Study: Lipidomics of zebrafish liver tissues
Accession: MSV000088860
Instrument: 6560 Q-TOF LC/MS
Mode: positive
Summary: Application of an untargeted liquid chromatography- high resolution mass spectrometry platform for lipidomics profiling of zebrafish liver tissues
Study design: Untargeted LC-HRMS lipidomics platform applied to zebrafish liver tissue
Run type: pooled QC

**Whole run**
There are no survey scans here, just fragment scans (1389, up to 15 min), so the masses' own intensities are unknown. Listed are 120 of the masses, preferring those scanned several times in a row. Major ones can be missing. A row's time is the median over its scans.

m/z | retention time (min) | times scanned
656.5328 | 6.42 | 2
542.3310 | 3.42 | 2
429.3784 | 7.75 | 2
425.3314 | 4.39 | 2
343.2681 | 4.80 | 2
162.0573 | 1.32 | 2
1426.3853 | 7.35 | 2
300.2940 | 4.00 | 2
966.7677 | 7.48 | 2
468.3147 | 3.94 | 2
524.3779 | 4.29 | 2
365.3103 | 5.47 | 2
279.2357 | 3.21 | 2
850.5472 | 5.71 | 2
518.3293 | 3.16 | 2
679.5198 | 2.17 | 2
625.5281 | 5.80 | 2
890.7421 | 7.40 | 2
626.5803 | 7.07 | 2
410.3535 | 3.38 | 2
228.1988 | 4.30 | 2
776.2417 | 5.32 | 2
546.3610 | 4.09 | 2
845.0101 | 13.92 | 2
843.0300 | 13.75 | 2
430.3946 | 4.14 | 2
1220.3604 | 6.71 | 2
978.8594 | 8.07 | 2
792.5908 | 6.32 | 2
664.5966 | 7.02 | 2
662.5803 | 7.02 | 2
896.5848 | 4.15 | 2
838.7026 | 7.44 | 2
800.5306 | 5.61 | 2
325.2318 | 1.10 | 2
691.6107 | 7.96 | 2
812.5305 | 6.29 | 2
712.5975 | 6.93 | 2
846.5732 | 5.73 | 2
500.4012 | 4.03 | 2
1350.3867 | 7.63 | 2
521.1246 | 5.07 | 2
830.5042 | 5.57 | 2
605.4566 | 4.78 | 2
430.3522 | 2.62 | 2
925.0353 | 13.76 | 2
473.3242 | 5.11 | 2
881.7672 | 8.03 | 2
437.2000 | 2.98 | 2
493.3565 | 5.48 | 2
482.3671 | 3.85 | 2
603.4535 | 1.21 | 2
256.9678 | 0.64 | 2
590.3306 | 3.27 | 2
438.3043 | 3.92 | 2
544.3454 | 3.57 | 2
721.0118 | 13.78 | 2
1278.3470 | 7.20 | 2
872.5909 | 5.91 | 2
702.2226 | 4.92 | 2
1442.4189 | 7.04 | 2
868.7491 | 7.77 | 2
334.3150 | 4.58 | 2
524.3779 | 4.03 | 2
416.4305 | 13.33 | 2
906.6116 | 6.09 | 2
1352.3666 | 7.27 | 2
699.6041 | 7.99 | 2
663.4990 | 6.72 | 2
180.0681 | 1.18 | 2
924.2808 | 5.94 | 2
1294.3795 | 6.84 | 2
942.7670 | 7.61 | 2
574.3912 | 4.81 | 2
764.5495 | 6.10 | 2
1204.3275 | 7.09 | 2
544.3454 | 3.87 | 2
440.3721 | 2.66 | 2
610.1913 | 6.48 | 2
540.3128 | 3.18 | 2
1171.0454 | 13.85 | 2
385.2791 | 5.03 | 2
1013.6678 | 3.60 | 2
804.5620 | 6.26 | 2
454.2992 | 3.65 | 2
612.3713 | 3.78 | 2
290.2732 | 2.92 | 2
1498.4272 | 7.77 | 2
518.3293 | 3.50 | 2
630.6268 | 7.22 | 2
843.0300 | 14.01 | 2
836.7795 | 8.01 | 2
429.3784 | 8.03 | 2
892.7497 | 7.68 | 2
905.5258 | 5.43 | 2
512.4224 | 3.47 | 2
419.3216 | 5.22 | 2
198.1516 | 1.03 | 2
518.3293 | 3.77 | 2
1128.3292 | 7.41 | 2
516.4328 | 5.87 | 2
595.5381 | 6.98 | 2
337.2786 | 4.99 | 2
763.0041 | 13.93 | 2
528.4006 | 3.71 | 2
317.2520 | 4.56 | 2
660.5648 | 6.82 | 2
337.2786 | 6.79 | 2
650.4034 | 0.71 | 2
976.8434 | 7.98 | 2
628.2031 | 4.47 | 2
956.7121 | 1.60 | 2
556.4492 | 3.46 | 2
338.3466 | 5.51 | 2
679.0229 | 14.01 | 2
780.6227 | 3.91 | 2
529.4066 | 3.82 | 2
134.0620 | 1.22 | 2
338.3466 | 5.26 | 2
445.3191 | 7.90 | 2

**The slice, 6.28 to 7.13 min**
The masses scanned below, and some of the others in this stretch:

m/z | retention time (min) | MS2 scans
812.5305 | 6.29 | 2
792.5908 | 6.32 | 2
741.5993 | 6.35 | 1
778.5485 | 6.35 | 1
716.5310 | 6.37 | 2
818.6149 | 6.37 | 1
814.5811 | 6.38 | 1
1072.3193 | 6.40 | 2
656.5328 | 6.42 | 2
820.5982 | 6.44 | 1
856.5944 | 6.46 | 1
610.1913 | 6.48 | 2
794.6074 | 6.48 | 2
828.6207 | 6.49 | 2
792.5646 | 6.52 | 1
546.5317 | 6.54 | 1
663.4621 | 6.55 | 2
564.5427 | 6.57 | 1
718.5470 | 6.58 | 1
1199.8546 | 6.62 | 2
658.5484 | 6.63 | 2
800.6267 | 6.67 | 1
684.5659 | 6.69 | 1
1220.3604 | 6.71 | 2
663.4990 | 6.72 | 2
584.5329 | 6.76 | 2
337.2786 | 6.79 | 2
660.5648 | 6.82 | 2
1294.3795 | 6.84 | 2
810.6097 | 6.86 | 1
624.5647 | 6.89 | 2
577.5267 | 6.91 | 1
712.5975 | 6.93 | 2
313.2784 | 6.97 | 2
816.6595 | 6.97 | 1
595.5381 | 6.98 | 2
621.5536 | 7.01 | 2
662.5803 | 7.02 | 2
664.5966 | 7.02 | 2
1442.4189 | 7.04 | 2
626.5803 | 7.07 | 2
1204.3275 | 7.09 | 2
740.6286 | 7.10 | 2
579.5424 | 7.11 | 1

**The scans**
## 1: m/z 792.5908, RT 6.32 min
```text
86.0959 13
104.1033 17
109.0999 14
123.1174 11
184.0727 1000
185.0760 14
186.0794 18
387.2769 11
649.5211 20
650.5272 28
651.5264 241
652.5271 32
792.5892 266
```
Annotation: Ion formula probably C46H83NO7P+. This scan alone may not settle the call. Estimated probability 0.52.

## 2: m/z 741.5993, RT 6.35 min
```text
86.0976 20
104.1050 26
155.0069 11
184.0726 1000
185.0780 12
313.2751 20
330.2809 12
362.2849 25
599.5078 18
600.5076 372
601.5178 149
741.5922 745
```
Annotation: Ion formula probably C42H82N2O6P+. Estimated probability 0.78.

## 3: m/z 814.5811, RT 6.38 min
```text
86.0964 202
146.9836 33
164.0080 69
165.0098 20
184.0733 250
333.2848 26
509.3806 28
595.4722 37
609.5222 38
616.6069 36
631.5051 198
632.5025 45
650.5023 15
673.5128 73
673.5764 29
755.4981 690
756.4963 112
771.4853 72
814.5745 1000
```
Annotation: Mass differences fit C3H9N to 755.4981. Probably PC O-38:6, C46H82NO7P, as [M+Na]+. Estimated probability 0.76.

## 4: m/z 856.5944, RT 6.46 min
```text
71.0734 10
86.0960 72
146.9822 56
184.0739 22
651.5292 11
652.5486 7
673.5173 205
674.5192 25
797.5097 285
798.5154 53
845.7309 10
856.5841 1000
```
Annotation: Mass differences fit C3H9N to 797.5097. Ion C48H84NNaO8P+, likely [M+Na]+ of C48H84NO8P; structure open. Estimated probability 0.85. Likely class: Glycerophospholipids.

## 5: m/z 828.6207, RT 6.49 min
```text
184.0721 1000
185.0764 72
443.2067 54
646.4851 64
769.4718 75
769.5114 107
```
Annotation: Ion C46H87NO9P+, likely [M+H]+ of C46H86NO9P; structure open. This scan alone may not settle the call. Estimated probability 0.75.

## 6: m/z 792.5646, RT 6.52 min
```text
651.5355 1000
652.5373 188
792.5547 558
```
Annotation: Mass differences fit C2H8NO4P to 651.5355. Ion formula probably C45H79NO8P+. Estimated probability 0.88. Likely class: Glycerophospholipids. This scan alone may not settle the call.

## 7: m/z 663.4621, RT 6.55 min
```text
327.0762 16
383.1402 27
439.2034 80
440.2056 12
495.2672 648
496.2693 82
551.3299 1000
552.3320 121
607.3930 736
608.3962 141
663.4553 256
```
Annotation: Mass differences fit C4H8 to 607.3930. Likely Tris(2,4-di-tert-butylphenyl)phosphate, CC(C)(C)c1ccc(OP(=O)(Oc2ccc(C(C)(C)C)cc2C(C)(C)C)Oc2ccc(C(C)(C)C)cc2C(C)(C)C)c(C(C)(C)C)c1 (C42H63O4P, [M+H]+). Estimated probability 0.87. Likely class: Organic phosphoric acids and derivatives.
Chance of each structure for C42H63O4P [M+H]+:
Tris(2,4-di-tert-butylphenyl)phosphate, CC(C)(C)c1ccc(OP(=O)(Oc2ccc(C(C)(C)C)cc2C(C)(C)C)Oc2ccc(C(C)(C)C)cc2C(C)(C)C)c(C(C)(C)C)c1 0.87
not listed 0.13

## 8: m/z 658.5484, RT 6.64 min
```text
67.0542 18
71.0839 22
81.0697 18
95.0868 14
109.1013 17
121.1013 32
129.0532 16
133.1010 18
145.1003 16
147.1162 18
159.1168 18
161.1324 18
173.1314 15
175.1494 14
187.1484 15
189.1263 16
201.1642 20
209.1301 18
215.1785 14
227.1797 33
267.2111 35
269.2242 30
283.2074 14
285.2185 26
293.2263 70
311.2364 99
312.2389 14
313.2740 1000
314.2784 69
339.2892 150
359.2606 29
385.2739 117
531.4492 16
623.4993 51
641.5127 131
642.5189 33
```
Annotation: Assigned product ions: 641.5127 C41H69O5+, 339.2892 C21H39O3+, 313.2740 C19H37O3+. diacylglycerol; DG 16:0_22:6; C41H68O5; [M+NH4]+. Double-bond positions are not determined.

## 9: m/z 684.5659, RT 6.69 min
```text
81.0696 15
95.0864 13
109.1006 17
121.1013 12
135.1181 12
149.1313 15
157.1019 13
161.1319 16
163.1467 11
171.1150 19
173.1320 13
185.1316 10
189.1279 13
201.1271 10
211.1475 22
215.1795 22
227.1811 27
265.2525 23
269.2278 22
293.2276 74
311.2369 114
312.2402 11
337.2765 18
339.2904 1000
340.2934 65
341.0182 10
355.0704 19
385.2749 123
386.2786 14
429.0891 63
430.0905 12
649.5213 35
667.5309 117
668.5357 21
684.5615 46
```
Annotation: Ion C43H74NO5+, likely [M+NH4]+ of C43H70O5; structure open. Estimated probability 0.97. Likely class: Glycerolipids.

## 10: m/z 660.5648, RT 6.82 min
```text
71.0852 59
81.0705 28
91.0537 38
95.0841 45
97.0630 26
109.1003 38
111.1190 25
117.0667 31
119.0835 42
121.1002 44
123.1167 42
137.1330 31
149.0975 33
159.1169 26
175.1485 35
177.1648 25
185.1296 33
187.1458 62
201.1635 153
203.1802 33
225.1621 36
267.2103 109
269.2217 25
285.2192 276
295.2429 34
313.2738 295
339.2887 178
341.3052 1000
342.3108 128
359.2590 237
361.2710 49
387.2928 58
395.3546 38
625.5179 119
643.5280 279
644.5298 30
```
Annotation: diacylglycerol; DG 18:0_20:5; C41H70O5; [M+NH4]+.

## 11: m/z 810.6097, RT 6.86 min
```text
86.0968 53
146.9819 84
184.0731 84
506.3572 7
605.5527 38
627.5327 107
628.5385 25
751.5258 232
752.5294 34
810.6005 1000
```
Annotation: Ion formula C44H86NNaO8P+; adduct and structure open. Estimated probability 0.95.

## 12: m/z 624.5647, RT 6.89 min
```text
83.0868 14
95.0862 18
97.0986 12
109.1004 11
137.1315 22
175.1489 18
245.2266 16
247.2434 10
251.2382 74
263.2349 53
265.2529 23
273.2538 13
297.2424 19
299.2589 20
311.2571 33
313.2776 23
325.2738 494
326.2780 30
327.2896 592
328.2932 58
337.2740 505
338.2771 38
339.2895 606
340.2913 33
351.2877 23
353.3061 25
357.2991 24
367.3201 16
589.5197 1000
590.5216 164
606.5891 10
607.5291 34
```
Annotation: diacylglycerol; DG 35:2; C38H70O5; [M+NH4]+.

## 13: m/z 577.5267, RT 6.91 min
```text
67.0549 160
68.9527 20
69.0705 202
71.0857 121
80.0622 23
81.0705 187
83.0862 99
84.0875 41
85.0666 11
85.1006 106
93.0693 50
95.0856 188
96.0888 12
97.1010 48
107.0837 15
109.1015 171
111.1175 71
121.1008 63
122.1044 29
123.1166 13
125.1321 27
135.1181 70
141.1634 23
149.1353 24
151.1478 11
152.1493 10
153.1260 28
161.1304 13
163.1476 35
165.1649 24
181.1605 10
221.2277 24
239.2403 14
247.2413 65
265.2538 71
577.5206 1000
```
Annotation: Ion C37H69O4+, likely [M+H-H2O]+ of C37H70O5; structure open. Estimated probability 0.92.

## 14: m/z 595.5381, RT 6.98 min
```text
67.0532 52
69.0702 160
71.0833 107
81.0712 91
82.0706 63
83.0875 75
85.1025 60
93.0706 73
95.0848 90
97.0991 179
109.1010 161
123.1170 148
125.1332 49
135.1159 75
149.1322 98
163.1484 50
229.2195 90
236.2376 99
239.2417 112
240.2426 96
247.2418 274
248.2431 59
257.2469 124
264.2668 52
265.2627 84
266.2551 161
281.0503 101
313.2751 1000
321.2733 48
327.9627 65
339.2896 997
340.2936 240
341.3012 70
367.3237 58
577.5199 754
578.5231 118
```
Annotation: Comes out with scan 13, and the two masses fit one molecule, C37H70O5, as [M+H-H2O]+ there and [M+H]+ here. So this ion is probably C37H71O5+.

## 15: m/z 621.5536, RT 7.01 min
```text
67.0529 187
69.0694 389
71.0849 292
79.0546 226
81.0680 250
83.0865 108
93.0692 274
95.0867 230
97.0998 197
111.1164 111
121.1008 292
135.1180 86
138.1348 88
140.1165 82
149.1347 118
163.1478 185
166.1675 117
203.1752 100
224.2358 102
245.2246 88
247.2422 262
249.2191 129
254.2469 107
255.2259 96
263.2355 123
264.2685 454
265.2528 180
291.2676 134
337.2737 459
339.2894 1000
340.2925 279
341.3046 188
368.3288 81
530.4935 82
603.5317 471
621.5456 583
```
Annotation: Ion formula probably C39H73O5+. Estimated probability 0.80. Likely class: Glycerolipids.

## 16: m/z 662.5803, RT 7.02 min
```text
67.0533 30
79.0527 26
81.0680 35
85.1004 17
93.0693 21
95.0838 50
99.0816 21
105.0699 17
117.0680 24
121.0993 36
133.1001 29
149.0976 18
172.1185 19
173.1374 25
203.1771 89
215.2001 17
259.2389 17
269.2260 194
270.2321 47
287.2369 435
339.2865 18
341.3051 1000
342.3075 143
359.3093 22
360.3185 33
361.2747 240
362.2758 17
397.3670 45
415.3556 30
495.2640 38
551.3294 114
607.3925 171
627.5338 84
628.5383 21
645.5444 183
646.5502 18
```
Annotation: Level 3: DG 18:0_20:4 | C41H72O5 | [M+NH4]+. Chain lengths come from the fragments; sn-positions and double-bond positions are open.

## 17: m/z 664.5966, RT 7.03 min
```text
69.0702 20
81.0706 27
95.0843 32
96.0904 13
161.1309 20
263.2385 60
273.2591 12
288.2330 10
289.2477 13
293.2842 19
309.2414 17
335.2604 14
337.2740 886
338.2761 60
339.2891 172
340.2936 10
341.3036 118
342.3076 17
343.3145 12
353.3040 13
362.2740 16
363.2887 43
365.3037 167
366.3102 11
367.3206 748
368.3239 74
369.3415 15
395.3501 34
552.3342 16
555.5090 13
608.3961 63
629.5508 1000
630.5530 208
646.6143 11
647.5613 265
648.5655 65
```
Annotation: [M+NH4]+ of DG 18:2_20:1, C41H74O5 (rule-based lipid annotation).

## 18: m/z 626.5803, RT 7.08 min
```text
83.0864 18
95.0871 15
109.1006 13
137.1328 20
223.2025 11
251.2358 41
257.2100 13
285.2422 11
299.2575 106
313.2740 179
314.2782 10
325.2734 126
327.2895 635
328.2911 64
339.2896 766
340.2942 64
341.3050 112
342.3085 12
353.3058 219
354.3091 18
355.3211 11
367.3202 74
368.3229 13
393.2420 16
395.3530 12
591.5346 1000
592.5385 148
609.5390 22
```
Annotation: diacylglycerol; DG 17:0_18:1; C38H72O5; [M+NH4]+.

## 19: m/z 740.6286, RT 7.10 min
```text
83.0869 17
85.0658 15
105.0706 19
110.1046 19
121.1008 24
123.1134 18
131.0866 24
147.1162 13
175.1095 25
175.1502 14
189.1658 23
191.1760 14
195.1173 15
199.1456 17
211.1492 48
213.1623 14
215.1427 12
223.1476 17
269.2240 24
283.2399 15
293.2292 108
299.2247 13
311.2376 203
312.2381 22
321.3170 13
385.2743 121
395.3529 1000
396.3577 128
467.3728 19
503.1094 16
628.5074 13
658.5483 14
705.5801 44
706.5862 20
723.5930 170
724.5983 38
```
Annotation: diacylglycerol; DG 22:1_22:6; C47H78O5; [M+NH4]+.

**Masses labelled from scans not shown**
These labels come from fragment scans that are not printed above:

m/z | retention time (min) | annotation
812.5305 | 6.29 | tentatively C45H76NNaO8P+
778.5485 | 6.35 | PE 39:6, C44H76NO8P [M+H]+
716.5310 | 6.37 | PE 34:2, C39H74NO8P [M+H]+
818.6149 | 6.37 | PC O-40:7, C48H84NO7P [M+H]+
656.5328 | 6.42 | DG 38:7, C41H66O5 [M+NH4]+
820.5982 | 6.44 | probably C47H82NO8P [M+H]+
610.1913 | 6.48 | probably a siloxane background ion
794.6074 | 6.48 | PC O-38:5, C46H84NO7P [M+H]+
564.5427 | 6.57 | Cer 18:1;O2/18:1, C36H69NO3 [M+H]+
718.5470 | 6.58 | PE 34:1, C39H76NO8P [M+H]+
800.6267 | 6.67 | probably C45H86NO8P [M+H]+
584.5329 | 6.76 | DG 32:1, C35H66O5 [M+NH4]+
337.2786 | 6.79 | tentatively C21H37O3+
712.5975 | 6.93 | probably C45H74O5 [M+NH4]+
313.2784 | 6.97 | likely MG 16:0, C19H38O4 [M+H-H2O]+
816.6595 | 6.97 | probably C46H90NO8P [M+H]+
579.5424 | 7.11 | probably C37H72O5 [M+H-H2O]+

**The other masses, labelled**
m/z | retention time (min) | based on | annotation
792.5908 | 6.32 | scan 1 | tentatively C46H83NO7P+
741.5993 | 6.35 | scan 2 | tentatively C42H82N2O6P+
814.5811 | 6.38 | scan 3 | likely PC O-38:6, C46H82NO7P [M+Na]+
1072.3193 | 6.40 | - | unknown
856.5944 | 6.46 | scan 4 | probably C48H84NO8P [M+Na]+
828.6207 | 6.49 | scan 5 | probably C46H86NO9P [M+H]+
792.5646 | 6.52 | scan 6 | tentatively C45H79NO8P+
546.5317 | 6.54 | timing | probably [M+H-H2O]+ of the molecule that gives 564.5427 (Cer 18:1;O2/18:1)
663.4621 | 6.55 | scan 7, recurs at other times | likely Tris(2,4-di-tert-butylphenyl)phosphate, C42H63O4P [M+H]+, usually a lab contaminant (perhaps background, or a peak's tail)
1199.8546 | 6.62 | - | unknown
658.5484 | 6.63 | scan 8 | DG 16:0_22:6, C41H68O5 [M+NH4]+
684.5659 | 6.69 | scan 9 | probably C43H70O5 [M+NH4]+
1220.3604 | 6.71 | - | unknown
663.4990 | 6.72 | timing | probably [M+Na]+ of the molecule that gives 658.5484 (DG 16:0_22:6)
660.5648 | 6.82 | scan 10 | DG 18:0_20:5, C41H70O5 [M+NH4]+
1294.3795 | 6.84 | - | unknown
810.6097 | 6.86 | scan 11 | C44H86NNaO8P+
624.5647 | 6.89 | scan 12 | DG 35:2, C38H70O5 [M+NH4]+
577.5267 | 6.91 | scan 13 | probably C37H70O5 [M+H-H2O]+
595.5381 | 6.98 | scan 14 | tentatively C37H71O5+
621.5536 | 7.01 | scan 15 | tentatively C39H73O5+
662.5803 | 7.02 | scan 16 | DG 18:0_20:4, C41H72O5 [M+NH4]+
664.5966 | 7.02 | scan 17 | DG 18:2_20:1, C41H74O5 [M+NH4]+
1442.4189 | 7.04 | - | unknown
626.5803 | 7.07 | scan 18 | DG 17:0_18:1, C38H72O5 [M+NH4]+
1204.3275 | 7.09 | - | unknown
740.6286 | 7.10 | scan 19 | DG 22:1_22:6, C47H78O5 [M+NH4]+

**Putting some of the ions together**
- At 6.57 min, 2 masses probably come from one molecule, Cer 18:1;O2/18:1 (C36H69NO3): 564.5427 [M+H]+ and 546.5317 [M+H-H2O]+.
- At 6.63 min, 2 masses probably come from one molecule, DG 16:0_22:6 (C41H68O5): 658.5484 [M+NH4]+ and 663.4990 [M+Na]+.